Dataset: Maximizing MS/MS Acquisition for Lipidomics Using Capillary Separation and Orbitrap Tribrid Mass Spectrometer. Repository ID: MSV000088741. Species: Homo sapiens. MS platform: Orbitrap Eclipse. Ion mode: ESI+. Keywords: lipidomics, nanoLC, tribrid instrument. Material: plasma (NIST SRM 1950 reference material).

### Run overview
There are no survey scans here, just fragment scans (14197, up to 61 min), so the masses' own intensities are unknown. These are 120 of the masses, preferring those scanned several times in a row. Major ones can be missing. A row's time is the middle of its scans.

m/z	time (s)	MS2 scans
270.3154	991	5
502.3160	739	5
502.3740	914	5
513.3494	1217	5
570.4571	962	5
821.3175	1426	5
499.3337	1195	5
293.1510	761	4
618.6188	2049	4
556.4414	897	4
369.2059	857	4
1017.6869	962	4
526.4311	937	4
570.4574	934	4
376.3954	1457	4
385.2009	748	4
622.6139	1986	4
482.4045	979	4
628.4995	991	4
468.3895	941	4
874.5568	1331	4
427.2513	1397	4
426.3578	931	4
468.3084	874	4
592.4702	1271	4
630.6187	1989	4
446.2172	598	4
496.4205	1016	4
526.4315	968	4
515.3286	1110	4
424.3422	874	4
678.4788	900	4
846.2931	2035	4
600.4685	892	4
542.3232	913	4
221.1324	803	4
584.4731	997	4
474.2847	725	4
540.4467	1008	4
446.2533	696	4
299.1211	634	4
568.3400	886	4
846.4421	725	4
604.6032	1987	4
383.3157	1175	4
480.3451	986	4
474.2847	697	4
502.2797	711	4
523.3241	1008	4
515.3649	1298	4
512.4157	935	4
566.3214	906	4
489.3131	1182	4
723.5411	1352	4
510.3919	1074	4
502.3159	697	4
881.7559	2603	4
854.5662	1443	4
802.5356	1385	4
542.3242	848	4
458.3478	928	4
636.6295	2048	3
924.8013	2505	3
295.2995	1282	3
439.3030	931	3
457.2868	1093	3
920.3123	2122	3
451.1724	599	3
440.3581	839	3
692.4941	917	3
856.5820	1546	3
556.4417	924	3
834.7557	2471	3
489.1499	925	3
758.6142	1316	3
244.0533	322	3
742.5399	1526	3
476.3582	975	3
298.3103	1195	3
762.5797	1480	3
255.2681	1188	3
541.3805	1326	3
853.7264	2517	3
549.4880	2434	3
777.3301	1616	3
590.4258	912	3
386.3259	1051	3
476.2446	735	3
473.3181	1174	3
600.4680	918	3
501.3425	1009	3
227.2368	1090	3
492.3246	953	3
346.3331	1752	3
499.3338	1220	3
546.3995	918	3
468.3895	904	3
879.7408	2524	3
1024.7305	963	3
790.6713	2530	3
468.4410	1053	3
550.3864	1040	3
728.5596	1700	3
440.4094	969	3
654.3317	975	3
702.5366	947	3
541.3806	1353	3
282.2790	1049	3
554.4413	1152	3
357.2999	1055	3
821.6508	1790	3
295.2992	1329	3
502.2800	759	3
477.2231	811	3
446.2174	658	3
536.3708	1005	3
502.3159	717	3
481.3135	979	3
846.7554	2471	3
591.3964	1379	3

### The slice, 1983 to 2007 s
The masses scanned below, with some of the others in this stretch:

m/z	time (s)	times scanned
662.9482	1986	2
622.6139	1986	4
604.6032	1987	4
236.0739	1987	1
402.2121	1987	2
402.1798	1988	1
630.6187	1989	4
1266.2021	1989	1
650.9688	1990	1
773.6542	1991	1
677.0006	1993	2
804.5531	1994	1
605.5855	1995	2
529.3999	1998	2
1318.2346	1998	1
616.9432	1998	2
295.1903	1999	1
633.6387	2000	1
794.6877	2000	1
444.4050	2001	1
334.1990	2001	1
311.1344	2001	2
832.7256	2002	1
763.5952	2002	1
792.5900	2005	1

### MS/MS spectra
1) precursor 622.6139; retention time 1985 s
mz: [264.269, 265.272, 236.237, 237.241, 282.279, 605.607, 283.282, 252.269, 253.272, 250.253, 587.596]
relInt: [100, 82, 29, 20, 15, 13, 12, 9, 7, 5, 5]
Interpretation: ceramide; Cer 18:1;O2/22:0; C40H79NO3; [M+H]+.
Fragment ions: 236.237 C16H30N+; 250.253 C17H32N+; 252.269 C17H34N+; 264.269 C18H34N+; 282.279 C18H36NO+

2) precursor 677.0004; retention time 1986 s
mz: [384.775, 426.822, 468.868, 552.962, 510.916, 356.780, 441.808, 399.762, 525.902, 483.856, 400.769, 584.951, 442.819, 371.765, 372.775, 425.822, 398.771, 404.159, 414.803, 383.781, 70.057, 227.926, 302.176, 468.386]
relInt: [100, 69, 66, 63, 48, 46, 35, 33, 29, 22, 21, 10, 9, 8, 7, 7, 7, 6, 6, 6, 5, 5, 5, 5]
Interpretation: Likely inorganic or metal-containing ion.

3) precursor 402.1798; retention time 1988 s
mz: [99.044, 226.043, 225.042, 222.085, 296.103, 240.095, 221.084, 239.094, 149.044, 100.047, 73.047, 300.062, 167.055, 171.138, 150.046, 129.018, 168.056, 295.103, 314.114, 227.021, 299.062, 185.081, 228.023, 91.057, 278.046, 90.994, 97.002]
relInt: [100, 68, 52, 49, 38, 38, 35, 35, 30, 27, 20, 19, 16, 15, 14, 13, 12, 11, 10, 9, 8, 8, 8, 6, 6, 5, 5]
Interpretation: Low-mass fragments fit 149.044 C5H9O5+, 129.018 C5H5O4+, 99.044 C5H7O2+.

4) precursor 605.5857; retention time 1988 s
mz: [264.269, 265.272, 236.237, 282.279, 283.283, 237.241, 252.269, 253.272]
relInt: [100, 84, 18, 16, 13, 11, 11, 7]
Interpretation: Best ion formula, uncertain: C40H77O3+. This ion alone may not settle the call. Much of the strong signal is not assigned to this ion.

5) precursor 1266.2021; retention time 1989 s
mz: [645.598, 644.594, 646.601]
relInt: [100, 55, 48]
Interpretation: Comes out with scan 1, and together they fit one molecule, C40H79NO3, as [M+H]+ there and [2M+Na]+ here. The ion is then C80H158N2NaO6+.

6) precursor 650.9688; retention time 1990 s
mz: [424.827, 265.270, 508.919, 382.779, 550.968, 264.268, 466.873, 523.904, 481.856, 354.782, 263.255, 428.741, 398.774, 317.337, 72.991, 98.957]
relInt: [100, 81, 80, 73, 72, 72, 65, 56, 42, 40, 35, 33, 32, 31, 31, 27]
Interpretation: Likely inorganic or metal-containing ion.

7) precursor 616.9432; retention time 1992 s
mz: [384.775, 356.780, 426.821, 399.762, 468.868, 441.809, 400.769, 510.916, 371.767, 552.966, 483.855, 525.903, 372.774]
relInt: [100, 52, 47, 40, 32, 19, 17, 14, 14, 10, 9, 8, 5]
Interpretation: Likely inorganic or metal-containing ion.

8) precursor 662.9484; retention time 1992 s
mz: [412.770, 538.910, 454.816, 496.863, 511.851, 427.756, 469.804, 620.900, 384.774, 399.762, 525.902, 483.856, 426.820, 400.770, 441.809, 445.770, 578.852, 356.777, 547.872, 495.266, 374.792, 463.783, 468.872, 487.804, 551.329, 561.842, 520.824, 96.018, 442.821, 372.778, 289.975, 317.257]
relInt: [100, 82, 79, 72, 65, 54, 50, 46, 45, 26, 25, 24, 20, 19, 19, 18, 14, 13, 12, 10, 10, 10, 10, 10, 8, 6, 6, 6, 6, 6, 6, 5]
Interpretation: Likely inorganic or metal-containing ion.

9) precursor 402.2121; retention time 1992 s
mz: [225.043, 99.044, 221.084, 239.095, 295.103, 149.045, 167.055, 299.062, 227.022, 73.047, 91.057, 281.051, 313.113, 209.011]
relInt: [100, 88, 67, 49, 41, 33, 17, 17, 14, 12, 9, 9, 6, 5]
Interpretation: Likely siloxane background ion.

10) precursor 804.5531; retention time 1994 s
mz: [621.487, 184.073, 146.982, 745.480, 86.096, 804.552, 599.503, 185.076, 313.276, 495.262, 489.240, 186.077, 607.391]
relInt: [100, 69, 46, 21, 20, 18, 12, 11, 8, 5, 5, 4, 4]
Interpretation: Best ion formula, uncertain: C44H80NNaO8P+. Class: Glycerophospholipids.
Fragment ions: 86.096 C5H12N+; 146.982 C2H5NaO4P+; 599.503 C39H67O4+; 621.487 C41H65O4+; 804.552 precursor

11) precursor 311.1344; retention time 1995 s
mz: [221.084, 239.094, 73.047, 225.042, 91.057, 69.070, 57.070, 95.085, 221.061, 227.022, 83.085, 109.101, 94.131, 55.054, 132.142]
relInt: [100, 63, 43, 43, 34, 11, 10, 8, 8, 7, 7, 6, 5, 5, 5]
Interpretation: Likely siloxane background ion.

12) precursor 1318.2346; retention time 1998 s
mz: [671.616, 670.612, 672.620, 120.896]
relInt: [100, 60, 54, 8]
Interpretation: Ion formula C84H162N2NaO6+; adduct and structure open. This ion alone may not settle the call. Much of the strong signal is not assigned to this ion.

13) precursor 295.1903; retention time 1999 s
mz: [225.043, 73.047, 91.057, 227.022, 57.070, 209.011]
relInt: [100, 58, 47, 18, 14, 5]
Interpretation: Likely siloxane background ion.

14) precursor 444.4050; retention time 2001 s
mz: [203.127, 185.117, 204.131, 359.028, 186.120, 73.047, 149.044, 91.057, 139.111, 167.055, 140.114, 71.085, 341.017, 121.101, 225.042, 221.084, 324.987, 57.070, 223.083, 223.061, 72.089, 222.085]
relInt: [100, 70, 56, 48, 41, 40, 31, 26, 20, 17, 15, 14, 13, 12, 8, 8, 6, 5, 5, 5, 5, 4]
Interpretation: Ion C26H54NO4+, likely [M+NH4]+ of C26H50O4; structure open. Much of the strong signal is not assigned to this ion.

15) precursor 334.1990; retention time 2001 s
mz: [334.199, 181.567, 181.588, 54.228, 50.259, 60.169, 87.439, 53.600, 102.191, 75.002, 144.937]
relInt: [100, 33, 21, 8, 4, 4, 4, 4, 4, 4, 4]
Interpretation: Best ion formula, uncertain: C17H29NNaO4+. This ion alone may not settle the call.

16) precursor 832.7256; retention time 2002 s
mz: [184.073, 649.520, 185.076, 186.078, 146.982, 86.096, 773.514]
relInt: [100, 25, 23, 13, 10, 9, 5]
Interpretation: Likely the lipid SM 42:1;O2 (C47H95N2O6P, [M+NH4]+). This ion alone may not settle the call.
Fragment ions: 86.096 C5H12N+; 184.073 C5H15NO4P+

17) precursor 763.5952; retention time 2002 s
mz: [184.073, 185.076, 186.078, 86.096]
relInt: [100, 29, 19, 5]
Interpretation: Best ion formula, uncertain: C41H84N2O8P+.
Fragment ions: 86.096 C5H12N+; 184.073 C5H15NO4P+

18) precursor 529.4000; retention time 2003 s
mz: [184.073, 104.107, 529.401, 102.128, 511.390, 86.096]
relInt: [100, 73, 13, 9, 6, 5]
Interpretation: Candidate ion formulas, none certain: C32H53N2O4+, score 0.88. Assuming C32H53N2O4+: peaks explained: 511.390 C32H51N2O3+, 104.107 C5H14NO+, 102.128 C6H16N+, 86.096 C5H12N+.

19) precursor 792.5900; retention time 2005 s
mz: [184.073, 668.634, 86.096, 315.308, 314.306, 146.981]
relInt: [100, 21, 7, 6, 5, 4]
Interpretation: Ion C46H83NO7P+, likely [M+H]+ of C46H82NO7P; structure open. Class: Glycerophospholipids.
Fragment ions: 86.096 C5H12N+; 184.073 C5H15NO4P+; 668.634 C45H82NO2+

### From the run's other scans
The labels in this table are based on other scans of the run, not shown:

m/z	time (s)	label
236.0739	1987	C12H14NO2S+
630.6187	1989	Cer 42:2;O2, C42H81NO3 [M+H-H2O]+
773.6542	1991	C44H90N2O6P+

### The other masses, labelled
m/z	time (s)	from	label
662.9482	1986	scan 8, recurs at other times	probably an inorganic or metal-containing ion (perhaps background, or a peak's tail)
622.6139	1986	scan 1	Cer 18:1;O2/22:0, C40H79NO3 [M+H]+
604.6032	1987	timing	probably [M+H-H2O]+ of the molecule that gives 622.6139 (Cer 18:1;O2/22:0)
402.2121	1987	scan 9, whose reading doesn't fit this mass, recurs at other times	unlabelled (perhaps background, or a peak's tail)
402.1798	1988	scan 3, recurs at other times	unlabelled (perhaps background, or a peak's tail)
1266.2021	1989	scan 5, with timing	probably [2M+Na]+ of the molecule that gives 622.6139 (Cer 18:1;O2/22:0)
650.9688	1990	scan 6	probably an inorganic or metal-containing ion
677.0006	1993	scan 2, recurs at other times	probably an inorganic or metal-containing ion (perhaps background, or a peak's tail)
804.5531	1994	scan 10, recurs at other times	tentatively C44H80NNaO8P+ (perhaps background, or a peak's tail)
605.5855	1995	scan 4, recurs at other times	tentatively C40H77O3+ (the spectrum may be mixed) (perhaps background, or a peak's tail)
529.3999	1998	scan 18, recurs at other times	unlabelled (perhaps background, or a peak's tail)
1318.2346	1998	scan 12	probably C84H162N2NaO6+ (the spectrum may be mixed)
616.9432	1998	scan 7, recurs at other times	probably an inorganic or metal-containing ion (perhaps background, or a peak's tail)
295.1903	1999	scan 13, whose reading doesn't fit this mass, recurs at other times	unlabelled (perhaps background, or a peak's tail)
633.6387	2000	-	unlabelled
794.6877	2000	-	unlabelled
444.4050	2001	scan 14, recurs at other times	probably C26H50O4 [M+NH4]+ (the spectrum may be mixed) (perhaps background, or a peak's tail)
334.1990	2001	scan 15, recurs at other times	tentatively C17H29NNaO4+ (perhaps background, or a peak's tail)
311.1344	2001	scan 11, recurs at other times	probably a siloxane background ion (perhaps background, or a peak's tail)
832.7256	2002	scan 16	likely SM 42:1;O2, C47H95N2O6P [M+NH4]+
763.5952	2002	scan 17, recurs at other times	tentatively C41H84N2O8P+ (perhaps background, or a peak's tail)
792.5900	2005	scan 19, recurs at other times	probably C46H82NO7P [M+H]+ (perhaps background, or a peak's tail)

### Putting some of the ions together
- At 1986 s, 3 masses probably come from one molecule, Cer 18:1;O2/22:0 (C40H79NO3): 622.6139 [M+H]+, 604.6032 [M+H-H2O]+ and 1266.2021 [2M+Na]+.